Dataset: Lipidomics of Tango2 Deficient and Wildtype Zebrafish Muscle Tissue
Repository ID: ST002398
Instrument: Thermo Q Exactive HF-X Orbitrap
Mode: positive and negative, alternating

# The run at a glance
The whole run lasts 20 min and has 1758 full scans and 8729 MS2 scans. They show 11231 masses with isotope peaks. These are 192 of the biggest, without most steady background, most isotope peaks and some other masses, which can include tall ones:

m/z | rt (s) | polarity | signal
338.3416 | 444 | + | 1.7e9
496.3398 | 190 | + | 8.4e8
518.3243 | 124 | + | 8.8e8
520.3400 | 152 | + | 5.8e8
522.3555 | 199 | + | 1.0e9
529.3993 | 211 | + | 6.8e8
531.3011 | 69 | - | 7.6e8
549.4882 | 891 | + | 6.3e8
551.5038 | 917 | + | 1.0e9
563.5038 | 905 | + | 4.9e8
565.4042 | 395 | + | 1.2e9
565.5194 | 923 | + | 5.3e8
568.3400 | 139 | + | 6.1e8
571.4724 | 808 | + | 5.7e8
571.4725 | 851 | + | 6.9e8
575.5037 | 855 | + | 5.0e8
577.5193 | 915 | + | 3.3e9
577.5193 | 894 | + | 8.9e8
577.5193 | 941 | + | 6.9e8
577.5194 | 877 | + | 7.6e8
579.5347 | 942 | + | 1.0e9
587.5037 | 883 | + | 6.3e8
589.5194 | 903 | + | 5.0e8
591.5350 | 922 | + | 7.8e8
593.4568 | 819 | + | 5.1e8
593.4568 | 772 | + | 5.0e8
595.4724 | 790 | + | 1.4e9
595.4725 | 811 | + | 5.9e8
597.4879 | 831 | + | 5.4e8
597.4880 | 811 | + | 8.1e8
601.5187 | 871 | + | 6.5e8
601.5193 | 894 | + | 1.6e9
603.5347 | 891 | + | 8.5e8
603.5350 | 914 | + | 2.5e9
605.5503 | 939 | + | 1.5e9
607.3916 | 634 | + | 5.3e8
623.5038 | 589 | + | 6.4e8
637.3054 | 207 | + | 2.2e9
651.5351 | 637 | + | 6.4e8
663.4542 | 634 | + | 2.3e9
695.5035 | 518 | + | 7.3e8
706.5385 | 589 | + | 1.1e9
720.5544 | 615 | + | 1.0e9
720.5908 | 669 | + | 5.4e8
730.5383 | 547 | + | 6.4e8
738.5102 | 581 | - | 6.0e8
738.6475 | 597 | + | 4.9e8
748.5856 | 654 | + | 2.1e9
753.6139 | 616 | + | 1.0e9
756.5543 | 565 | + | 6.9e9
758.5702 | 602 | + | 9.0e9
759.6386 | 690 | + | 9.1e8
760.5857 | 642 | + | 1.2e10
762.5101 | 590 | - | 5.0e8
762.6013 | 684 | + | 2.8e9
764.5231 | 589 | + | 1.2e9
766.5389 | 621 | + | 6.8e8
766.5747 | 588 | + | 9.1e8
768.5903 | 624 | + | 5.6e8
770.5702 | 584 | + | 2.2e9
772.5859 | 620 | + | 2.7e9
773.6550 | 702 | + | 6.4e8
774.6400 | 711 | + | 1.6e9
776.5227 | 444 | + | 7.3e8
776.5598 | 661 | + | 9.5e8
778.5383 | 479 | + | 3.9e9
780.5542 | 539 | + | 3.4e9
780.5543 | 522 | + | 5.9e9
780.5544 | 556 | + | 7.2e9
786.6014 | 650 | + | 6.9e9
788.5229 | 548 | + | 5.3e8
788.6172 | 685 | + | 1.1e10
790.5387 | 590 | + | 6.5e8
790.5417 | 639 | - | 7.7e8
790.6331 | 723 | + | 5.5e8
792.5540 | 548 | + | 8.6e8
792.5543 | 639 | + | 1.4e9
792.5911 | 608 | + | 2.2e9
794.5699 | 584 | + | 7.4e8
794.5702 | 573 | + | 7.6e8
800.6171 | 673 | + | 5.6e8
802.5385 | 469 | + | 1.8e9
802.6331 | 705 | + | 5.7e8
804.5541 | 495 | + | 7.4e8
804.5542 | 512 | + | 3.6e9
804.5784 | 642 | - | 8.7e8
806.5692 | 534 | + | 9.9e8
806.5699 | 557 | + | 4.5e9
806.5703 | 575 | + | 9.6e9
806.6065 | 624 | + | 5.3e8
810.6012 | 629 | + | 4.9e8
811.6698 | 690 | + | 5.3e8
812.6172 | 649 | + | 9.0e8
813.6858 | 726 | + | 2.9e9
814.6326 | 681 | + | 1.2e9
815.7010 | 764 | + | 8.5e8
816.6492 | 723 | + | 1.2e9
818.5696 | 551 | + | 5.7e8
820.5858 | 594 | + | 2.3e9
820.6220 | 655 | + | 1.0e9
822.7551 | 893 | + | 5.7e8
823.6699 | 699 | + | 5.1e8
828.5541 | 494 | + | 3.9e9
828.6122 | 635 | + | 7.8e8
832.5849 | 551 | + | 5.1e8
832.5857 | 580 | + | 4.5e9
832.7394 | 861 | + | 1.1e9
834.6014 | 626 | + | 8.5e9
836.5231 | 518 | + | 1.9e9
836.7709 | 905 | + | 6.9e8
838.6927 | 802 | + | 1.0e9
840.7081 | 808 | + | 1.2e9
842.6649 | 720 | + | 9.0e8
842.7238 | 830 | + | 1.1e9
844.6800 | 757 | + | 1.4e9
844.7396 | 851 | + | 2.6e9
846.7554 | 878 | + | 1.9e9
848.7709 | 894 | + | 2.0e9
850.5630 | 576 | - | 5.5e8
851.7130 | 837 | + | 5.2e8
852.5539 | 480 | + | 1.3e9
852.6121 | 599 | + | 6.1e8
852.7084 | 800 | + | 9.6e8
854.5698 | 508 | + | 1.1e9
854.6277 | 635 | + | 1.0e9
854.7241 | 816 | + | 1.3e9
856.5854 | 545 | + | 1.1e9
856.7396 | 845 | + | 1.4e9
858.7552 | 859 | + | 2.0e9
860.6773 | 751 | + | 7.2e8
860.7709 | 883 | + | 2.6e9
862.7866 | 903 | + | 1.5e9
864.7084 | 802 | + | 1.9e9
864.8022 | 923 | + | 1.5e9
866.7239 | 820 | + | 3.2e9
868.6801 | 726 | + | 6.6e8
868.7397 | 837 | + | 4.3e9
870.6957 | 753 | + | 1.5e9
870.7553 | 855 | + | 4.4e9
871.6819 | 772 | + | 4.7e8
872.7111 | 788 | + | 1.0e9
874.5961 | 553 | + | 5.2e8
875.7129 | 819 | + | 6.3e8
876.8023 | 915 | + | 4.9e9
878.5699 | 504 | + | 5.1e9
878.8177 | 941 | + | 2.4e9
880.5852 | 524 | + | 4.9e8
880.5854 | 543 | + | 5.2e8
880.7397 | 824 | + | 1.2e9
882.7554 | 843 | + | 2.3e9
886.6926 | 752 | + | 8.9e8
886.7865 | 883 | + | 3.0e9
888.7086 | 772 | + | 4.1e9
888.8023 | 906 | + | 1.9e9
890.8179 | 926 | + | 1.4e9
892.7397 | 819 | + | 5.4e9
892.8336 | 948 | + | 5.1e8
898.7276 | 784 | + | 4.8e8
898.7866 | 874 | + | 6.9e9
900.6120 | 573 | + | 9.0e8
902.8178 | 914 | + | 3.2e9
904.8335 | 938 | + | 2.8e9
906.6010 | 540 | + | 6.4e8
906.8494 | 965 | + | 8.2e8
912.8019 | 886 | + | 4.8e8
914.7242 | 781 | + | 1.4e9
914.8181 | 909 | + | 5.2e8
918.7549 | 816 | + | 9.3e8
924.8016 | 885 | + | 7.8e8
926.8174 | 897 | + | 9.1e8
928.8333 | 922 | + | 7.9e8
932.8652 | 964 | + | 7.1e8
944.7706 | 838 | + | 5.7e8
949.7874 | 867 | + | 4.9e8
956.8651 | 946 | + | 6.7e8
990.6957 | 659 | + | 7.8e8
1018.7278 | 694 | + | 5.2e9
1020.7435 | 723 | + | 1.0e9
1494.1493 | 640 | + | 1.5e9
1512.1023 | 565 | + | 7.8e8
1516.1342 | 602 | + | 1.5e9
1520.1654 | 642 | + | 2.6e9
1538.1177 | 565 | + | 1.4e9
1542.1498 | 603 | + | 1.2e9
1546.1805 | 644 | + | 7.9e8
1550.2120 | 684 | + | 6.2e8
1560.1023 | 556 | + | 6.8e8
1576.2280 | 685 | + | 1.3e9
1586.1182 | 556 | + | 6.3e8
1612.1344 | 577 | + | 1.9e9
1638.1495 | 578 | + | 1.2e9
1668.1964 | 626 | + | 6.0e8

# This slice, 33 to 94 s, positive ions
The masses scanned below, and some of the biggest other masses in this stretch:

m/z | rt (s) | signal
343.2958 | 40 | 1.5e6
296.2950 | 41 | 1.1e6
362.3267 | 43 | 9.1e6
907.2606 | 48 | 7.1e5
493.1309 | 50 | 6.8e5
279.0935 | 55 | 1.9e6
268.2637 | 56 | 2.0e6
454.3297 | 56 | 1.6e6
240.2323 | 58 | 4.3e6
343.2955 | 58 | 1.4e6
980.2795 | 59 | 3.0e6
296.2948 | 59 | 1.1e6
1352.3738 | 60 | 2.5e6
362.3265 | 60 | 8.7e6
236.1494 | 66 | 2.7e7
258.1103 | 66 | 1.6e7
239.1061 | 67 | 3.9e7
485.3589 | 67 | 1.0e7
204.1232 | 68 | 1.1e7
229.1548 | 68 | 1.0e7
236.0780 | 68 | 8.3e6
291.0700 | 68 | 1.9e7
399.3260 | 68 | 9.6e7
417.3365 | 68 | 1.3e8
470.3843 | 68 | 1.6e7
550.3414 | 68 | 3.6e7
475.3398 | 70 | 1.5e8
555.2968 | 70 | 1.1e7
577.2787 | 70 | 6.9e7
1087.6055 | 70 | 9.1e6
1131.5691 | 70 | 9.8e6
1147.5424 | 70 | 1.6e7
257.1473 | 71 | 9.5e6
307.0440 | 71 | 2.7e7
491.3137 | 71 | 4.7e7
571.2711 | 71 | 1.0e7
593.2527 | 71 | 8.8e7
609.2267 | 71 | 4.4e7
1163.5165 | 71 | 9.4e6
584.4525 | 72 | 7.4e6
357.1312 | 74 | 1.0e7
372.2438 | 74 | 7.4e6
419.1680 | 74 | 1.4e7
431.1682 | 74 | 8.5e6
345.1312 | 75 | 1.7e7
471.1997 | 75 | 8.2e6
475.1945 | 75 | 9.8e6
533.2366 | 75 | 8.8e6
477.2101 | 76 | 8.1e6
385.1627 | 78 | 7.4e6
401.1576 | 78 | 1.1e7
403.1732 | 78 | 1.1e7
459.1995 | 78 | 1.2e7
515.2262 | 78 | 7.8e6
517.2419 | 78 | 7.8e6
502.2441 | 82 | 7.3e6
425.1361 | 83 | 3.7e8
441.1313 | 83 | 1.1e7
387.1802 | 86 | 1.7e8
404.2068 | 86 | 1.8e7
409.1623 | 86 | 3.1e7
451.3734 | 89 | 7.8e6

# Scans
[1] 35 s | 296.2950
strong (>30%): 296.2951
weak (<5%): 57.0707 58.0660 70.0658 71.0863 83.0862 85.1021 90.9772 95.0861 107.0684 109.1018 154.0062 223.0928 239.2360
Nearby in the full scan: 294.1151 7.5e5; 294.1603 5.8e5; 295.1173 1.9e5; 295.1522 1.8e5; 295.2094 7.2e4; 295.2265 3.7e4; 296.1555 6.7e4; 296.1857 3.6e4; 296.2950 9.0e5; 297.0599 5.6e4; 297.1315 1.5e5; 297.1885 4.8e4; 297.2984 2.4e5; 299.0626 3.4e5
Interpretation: The ion is C19H38NO+.
Annotated peaks: 57.0707 = C4H9+; 58.0660 = C3H8N+; 70.0658 = C4H8N+; 71.0863 = C5H11+; 83.0862 = C6H11+; 85.1021 = C6H13+; 95.0861 = C7H11+; 109.1018 = C8H13+; 296.2951 = precursor

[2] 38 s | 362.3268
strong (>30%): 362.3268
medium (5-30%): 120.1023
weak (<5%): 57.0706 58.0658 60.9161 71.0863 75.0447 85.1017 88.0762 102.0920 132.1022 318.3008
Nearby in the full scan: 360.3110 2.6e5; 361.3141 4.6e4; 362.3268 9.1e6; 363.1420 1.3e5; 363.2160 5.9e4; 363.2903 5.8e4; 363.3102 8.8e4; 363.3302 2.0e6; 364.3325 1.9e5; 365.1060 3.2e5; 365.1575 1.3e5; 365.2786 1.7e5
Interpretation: The ion is C20H44NO4+. Class: Organonitrogen compounds.
Annotated peaks: 57.0706 = C4H9+; 58.0658 = C3H8N+; 71.0863 = C5H11+; 75.0447 = C3H7O2+; 85.1017 = C6H13+; 88.0762 = C4H10NO+; 102.0920 = C5H12NO+; 120.1023 = C5H14NO2+; 132.1022 = C6H14NO2+; 318.3008 = C18H40NO3+; 362.3268 = precursor

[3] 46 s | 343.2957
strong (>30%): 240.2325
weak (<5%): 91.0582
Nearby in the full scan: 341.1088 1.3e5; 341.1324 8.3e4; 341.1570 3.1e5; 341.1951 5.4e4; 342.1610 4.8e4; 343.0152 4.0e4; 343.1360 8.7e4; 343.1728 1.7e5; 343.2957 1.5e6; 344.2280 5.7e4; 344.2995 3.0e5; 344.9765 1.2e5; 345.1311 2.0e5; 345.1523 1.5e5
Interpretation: The ion is C19H39N2O3+. Class: Carboxylic acids and derivatives.
Annotated peaks: 240.2325 = C15H30NO+

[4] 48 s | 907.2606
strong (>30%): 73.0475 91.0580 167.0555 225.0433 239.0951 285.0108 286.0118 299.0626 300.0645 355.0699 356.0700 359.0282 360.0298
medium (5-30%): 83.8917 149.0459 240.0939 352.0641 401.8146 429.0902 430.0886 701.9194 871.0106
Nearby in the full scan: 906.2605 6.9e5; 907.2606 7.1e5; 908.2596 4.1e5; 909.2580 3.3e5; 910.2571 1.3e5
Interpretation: Likely siloxane background ion.

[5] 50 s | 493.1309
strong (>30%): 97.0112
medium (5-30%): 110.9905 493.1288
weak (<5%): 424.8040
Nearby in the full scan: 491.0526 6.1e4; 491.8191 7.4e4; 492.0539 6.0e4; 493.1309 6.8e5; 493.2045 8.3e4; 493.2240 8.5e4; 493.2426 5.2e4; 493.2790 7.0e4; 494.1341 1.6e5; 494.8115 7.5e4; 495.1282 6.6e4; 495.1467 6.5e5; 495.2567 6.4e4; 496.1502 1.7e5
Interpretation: Ranked ion formulas (unconfirmed): C25H26NaO7S+ 0.11.

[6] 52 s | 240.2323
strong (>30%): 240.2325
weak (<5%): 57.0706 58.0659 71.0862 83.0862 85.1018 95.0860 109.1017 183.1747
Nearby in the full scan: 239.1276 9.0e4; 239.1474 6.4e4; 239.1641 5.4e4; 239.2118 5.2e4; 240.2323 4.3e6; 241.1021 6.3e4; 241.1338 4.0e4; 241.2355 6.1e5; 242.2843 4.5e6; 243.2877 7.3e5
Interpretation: The ion is C15H30NO+.
Annotated peaks: 57.0706 = C4H9+; 58.0659 = C3H8N+; 71.0862 = C5H11+; 83.0862 = C6H11+; 85.1018 = C6H13+; 95.0860 = C7H11+; 109.1017 = C8H13+; 183.1747 = C12H23O+; 240.2325 = precursor

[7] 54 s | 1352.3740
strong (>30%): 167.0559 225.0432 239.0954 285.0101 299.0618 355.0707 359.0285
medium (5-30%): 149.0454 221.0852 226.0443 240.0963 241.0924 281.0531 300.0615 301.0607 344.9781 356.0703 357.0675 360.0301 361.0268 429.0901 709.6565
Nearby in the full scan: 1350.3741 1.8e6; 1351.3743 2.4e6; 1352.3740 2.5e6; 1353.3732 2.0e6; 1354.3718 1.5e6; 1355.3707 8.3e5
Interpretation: By mass alone: 149.0454 C5H9O5+.

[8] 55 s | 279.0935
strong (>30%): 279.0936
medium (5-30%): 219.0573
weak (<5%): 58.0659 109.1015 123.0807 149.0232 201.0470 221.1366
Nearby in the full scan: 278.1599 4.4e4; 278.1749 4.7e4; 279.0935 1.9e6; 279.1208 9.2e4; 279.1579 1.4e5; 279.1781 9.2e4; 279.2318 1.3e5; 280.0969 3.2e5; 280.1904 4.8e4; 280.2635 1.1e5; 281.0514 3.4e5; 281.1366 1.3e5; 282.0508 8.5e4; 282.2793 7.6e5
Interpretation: Tentative composition C18H16OP+.

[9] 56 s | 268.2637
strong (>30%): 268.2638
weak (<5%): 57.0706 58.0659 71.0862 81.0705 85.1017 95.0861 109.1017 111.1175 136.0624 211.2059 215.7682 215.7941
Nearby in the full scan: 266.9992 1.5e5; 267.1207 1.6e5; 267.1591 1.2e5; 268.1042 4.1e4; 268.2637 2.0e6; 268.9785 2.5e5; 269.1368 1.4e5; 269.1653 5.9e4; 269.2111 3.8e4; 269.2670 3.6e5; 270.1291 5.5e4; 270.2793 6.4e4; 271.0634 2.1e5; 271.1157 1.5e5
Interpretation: The ion is C17H34NO+.
Annotated peaks: 57.0706 = C4H9+; 58.0659 = C3H8N+; 71.0862 = C5H11+; 81.0705 = C6H9+; 85.1017 = C6H13+; 95.0861 = C7H11+; 109.1017 = C8H13+; 111.1175 = C8H15+; 211.2059 = C14H27O+; 268.2638 = precursor

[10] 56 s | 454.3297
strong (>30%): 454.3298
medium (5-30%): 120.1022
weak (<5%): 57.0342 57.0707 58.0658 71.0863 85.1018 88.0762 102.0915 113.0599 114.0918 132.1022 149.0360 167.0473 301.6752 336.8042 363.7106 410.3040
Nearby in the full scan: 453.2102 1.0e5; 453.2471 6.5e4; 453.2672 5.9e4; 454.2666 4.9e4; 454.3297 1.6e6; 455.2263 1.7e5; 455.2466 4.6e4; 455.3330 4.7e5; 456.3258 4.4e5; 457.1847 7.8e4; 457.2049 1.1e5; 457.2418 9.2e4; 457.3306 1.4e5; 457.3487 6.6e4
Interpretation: Ranked ion formulas (unconfirmed): C22H49NO6P+ 0.77; C27H45NNaO3+ 0.08. Under C22H49NO6P+: fragment formulas: 410.3040 C20H45NO5P+, 167.0473 C5H12O4P+, 149.0360 C5H10O3P+, 132.1022 C6H14NO2+, 120.1022 C5H14NO2+, 114.0918 C6H12NO+, 113.0599 C6H9O2+, 102.0915 C5H12NO+, 88.0762 C4H10NO+, 85.1018 C6H13+, 71.0863 C5H11+, 58.0658 C3H8N+, 57.0707 C4H9+, 57.0342 C3H5O+.

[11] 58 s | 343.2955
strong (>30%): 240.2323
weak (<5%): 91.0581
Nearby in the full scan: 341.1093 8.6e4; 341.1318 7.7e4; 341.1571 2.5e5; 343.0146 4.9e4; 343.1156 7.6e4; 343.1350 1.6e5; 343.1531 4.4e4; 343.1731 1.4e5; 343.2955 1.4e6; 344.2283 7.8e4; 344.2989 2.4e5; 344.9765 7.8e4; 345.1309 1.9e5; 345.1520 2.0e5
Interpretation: The ion is C19H39N2O3+. Class: Carboxylic acids and derivatives.
Annotated peaks: 240.2323 = C15H30NO+

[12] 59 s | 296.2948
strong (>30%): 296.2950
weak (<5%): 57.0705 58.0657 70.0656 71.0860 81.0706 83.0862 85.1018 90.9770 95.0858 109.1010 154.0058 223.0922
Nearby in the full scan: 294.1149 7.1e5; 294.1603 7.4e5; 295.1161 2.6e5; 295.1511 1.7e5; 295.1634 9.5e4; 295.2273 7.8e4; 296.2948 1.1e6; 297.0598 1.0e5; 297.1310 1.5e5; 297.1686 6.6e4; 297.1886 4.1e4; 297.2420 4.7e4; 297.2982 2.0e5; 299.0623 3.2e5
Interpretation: The ion is C19H38NO+.
Annotated peaks: 57.0705 = C4H9+; 58.0657 = C3H8N+; 70.0656 = C4H8N+; 71.0860 = C5H11+; 81.0706 = C6H9+; 83.0862 = C6H11+; 85.1018 = C6H13+; 95.0858 = C7H11+; 109.1010 = C8H13+; 296.2950 = precursor

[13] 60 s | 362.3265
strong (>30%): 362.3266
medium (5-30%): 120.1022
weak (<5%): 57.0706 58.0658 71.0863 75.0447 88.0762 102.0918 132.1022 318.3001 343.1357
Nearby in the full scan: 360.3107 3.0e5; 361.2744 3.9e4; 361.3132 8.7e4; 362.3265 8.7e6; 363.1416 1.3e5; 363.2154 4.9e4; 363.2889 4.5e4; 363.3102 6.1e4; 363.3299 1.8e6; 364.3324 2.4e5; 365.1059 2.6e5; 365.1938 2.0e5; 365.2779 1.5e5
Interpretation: The ion is C20H44NO4+. Class: Organonitrogen compounds.
Annotated peaks: 57.0706 = C4H9+; 58.0658 = C3H8N+; 71.0863 = C5H11+; 75.0447 = C3H7O2+; 88.0762 = C4H10NO+; 102.0918 = C5H12NO+; 120.1022 = C5H14NO2+; 132.1022 = C6H14NO2+; 362.3266 = precursor

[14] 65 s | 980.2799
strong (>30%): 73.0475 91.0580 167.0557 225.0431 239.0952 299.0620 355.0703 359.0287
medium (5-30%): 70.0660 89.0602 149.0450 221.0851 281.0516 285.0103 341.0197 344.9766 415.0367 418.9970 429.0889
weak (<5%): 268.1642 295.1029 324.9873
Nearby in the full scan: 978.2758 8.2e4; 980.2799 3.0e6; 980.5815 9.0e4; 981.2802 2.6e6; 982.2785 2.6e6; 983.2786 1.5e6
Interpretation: By mass alone: 149.0450 C5H9O5+, 89.0602 C4H9O2+, 70.0660 C4H8N+.

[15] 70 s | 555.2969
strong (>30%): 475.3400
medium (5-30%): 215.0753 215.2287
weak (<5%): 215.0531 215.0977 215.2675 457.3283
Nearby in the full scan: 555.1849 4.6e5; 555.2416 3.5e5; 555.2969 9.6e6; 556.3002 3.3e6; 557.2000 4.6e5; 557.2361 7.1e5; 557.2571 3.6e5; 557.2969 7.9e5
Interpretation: Tentative composition C27H48NaO8S+. Class: Steroids and steroid derivatives.
Annotated peaks: 215.0753 = C10H15O3S+; 475.3400 = C27H48NaO5+
Possible structures for C27H48O8S [M+Na]+ (probability): CC(CCCC(CO)CO)C1CCC2C3C(O)CC4CC(OS(=O)(=O)O)CCC4(C)C3CC(O)C12C 0.17; 5b-Cyprinol sulfate, CC(CCCC(CO)COS(=O)(=O)O)C1CCC2C3C(O)CC4CC(O)CCC4(C)C3CC(O)C12C 0.09; not listed 0.74

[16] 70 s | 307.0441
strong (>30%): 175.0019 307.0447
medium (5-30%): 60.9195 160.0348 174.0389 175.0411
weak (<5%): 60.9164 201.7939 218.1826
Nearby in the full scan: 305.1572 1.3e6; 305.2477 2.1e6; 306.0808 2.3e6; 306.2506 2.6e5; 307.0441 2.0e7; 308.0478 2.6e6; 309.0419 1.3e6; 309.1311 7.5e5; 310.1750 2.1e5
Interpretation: [M+K]+ of C10H12N4O5; best candidate, uncertain: Inosine, O=c1nc[nH]c2c1ncn2C1OC(CO)C(O)C1O.
Annotated peaks: 174.0389 = C4H6N4O4+•; 175.0019 = C5H4KN4O+; 175.0411 = C8H10KNO+•; 307.0447 = precursor

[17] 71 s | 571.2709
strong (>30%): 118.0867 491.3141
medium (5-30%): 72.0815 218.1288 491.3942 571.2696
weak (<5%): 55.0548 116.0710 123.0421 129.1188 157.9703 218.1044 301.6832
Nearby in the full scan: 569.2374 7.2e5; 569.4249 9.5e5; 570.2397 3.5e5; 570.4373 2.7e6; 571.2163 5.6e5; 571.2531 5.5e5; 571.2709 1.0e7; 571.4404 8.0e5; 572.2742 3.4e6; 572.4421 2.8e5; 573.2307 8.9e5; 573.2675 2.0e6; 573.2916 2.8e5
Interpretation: Elutes with scan 15, and together they fit one molecule, C27H48O8S, as [M+Na]+ there and [M+K]+ here. That would make the ion C27H48KO8S+.

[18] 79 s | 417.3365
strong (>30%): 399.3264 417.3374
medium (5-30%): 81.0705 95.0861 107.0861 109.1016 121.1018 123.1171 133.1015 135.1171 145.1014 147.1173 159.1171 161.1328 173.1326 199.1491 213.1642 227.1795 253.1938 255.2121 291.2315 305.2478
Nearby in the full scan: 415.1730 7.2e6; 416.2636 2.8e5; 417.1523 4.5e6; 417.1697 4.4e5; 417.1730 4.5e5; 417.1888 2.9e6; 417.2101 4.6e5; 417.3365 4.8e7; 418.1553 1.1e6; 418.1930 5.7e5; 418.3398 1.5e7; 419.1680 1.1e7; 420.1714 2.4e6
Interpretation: The ion is C27H45O3+. Class: Steroids and steroid derivatives. May be an in-source fragment.
Annotated peaks: 81.0705 = C6H9+; 95.0861 = C7H11+; 107.0861 = C8H11+; 109.1016 = C8H13+; 121.1018 = C9H13+; 123.1171 = C9H15+; 133.1015 = C10H13+; 135.1171 = C10H15+; 145.1014 = C11H13+; 147.1173 = C11H15+; 159.1171 = C12H15+; 161.1328 = C12H17+; 173.1326 = C13H17+; 199.1491 = C15H19+; 213.1642 = C16H21+; 227.1795 = C17H23+; 255.2121 = C19H27+; 305.2478 = C20H33O2+; 399.3264 = C27H43O2+; 417.3374 = precursor

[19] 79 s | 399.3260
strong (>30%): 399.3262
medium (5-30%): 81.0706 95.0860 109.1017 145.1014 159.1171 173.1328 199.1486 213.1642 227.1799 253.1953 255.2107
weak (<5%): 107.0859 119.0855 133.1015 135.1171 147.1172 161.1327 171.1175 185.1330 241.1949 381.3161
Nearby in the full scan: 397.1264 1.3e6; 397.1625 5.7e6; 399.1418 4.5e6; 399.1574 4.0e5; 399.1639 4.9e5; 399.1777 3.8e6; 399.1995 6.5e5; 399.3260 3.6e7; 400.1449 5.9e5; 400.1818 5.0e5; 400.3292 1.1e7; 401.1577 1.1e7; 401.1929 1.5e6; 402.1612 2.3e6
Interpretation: Comes out with scan 18, which has this ion among its fragments, so it may be a piece formed before the scan. From this scan alone: The ion is C27H43O2+. Class: Steroids and steroid derivatives. May be an in-source fragment.
Annotated peaks: 81.0706 = C6H9+; 95.0860 = C7H11+; 107.0859 = C8H11+; 109.1017 = C8H13+; 119.0855 = C9H11+; 133.1015 = C10H13+; 135.1171 = C10H15+; 145.1014 = C11H13+; 147.1172 = C11H15+; 159.1171 = C12H15+; 161.1327 = C12H17+; 171.1175 = C13H15+; 173.1328 = C13H17+; 185.1330 = C14H17+; 199.1486 = C15H19+; 213.1642 = C16H21+; 227.1799 = C17H23+; 253.1953 = C19H25+; 381.3161 = C27H41O+; 399.3262 = precursor

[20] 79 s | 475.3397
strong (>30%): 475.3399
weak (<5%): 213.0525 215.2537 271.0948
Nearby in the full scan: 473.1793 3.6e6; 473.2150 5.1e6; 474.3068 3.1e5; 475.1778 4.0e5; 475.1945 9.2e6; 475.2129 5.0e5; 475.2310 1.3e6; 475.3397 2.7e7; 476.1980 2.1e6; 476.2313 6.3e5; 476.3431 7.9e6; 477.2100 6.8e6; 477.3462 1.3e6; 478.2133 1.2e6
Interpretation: The ion is C27H48NaO5+. This ion alone may not settle the call.

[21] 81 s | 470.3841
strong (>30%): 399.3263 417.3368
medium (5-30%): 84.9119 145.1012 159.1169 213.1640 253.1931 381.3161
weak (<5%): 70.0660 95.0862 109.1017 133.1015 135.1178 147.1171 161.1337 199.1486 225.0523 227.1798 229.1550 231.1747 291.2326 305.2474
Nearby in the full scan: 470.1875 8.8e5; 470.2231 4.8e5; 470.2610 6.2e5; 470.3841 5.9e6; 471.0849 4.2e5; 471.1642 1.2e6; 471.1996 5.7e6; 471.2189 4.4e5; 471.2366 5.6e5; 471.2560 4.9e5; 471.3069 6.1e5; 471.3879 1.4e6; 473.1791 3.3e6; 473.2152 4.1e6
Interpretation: Comes out with scan 20, and together they fit one molecule, C27H48O5, as [M+Na]+ there and [M+NH4]+ here. [M+NH4]+ of C27H48O5: Latimerol, CC(CCCC(CO)CO)C1CCC2C3C(O)CC4CC(O)CCC4(C)C3CC(O)C12C, or an isomer much like it. Class: Steroids and steroid derivatives.
Annotated peaks: 95.0862 = C7H11+; 109.1017 = C8H13+; 145.1012 = C11H13+; 147.1171 = C11H15+; 159.1169 = C12H15+; 213.1640 = C16H21+; 227.1798 = C17H23+; 381.3161 = C27H41O+; 399.3263 = C27H43O2+; 417.3368 = C27H45O3+
Possible structures for C27H48O5 [M+NH4]+ (probability): Latimerol, CC(CCCC(CO)CO)C1CCC2C3C(O)CC4CC(O)CCC4(C)C3CC(O)C12C 0.14; not listed 0.86

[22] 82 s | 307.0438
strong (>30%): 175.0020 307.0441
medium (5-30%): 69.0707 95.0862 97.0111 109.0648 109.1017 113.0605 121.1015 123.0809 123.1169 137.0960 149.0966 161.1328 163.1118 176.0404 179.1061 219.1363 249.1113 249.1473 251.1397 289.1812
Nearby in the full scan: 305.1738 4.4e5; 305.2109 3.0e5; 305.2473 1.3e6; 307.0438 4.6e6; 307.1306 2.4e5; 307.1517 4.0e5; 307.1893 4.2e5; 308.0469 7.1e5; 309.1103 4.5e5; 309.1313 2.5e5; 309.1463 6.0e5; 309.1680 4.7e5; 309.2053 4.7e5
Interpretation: Mass differences fit C5H8O4 to 175.0020. By mass alone: 123.0809 C8H11O+, 113.0605 C6H9O2+, 95.0862 C7H11+, 69.0707 C5H9+. Ranked ion formulas (unconfirmed): C15H12FO4S+ 0.09.

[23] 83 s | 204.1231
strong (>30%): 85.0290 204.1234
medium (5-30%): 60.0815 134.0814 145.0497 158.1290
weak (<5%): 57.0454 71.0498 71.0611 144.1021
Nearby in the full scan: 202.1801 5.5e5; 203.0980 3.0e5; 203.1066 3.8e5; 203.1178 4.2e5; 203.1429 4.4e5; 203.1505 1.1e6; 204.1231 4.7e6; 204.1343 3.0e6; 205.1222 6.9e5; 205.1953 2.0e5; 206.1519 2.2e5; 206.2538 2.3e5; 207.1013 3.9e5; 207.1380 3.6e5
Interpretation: The ion is C9H18NO4+. Class: Carboxylic acids and derivatives.
Annotated peaks: 60.0815 = C3H10N+; 85.0290 = C4H5O2+; 134.0814 = C5H12NO3+; 144.1021 = C7H14NO2+; 145.0497 = C6H9O4+; 204.1234 = precursor

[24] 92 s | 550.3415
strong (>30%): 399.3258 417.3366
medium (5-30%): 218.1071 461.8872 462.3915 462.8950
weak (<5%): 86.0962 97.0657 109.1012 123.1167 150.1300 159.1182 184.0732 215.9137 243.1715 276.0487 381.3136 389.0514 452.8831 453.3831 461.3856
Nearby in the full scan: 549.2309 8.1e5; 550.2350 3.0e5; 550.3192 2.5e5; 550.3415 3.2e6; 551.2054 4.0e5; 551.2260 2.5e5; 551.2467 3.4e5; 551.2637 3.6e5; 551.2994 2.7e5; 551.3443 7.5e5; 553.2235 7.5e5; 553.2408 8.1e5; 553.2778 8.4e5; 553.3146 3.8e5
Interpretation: This mass peaks at the same time as that of scan 15, and together they fit one molecule, C27H48O8S, as [M+Na]+ there and [M+NH4]+ here. That would make the ion C27H52NO8S+.

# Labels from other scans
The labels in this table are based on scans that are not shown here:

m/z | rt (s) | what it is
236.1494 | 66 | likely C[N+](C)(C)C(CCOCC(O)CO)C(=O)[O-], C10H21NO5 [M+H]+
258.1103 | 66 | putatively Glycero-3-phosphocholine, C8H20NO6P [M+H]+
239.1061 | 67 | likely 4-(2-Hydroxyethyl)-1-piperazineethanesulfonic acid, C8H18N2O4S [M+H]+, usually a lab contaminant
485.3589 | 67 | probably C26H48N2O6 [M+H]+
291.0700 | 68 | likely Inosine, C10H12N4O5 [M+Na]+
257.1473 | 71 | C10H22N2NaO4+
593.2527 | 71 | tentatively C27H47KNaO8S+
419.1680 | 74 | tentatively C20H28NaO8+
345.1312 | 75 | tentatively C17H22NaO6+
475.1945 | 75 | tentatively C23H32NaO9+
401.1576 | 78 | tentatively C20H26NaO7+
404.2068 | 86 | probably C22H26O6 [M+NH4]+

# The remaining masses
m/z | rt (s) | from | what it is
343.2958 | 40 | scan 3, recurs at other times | C19H39N2O3+ (perhaps background, or a peak's tail)
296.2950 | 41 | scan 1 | C19H38NO+
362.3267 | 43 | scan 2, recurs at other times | C20H44NO4+ (perhaps background, or a peak's tail)
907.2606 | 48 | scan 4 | probably a siloxane background ion
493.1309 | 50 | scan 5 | unknown
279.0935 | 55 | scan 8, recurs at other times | tentatively C18H16OP+ (perhaps background, or a peak's tail)
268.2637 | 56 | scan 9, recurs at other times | C17H34NO+ (perhaps background, or a peak's tail)
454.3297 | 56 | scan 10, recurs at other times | unknown (perhaps background, or a peak's tail)
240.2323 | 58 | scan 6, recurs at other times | C15H30NO+ (perhaps background, or a peak's tail)
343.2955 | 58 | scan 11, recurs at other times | C19H39N2O3+ (perhaps background, or a peak's tail)
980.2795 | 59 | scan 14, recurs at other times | unknown (perhaps background, or a peak's tail)
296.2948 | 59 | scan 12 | C19H38NO+
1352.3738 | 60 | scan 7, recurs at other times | unknown (perhaps background, or a peak's tail)
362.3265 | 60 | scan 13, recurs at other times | C20H44NO4+ (perhaps background, or a peak's tail)
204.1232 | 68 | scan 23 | C9H18NO4+
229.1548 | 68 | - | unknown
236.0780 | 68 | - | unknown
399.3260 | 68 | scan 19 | C27H43O2+
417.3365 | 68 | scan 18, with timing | probably [M+H-2H2O]+ of the molecule that gives 470.3843 (Latimerol or an isomer)
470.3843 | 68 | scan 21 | Latimerol or an isomer, C27H48O5 [M+NH4]+
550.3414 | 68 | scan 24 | probably C27H52NO8S+, which with 555.2968, 571.2711, 577.2787 and 1087.6055 fits [M+NH4]+ of C27H48O8S
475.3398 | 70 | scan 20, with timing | probably [M+Na]+ of the molecule that gives 470.3843 (Latimerol or an isomer)
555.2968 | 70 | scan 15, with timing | probably [M+Na]+ of the molecule that gives 550.3414 (C27H48O8S)
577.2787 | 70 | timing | probably [M+2Na-H]+ of the molecule that gives 550.3414 (C27H48O8S)
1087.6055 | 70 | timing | probably [2M+Na]+ of the molecule that gives 550.3414 (C27H48O8S)
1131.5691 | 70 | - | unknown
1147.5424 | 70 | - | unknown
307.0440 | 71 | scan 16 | tentatively Inosine, C10H12N4O5 [M+K]+
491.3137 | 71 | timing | probably [M+K]+ of the molecule that gives 470.3843 (Latimerol or an isomer)
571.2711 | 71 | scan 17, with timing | probably [M+K]+ of the molecule that gives 550.3414 (C27H48O8S)
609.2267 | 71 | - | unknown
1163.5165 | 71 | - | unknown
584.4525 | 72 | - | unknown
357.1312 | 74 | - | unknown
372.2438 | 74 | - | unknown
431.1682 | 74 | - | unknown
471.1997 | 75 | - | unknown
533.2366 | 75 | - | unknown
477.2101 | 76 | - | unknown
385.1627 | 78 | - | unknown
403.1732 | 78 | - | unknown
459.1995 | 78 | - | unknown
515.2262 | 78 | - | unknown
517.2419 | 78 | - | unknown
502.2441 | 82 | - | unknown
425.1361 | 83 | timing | probably [M+K]+ of the molecule that gives 404.2068 (C22H26O6)
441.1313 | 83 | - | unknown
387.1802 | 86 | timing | probably [M+H]+ of the molecule that gives 404.2068 (C22H26O6)
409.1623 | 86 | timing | probably [M+Na]+ of the molecule that gives 404.2068 (C22H26O6)
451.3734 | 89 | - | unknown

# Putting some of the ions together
- At 68 s, 4 masses probably come from one molecule, Latimerol or an isomer (C27H48O5): 470.3843 [M+NH4]+, 475.3398 [M+Na]+, 491.3137 [M+K]+ and 417.3365 [M+H-2H2O]+.
- At 68 s, 5 masses probably come from one molecule, C27H48O8S: 550.3414 [M+NH4]+, 555.2968 [M+Na]+, 571.2711 [M+K]+, 577.2787 [M+2Na-H]+ and 1087.6055 [2M+Na]+.
- At 86 s, 4 masses probably come from one molecule, C22H26O6: 404.2068 [M+NH4]+, 387.1802 [M+H]+, 409.1623 [M+Na]+ and 425.1361 [M+K]+.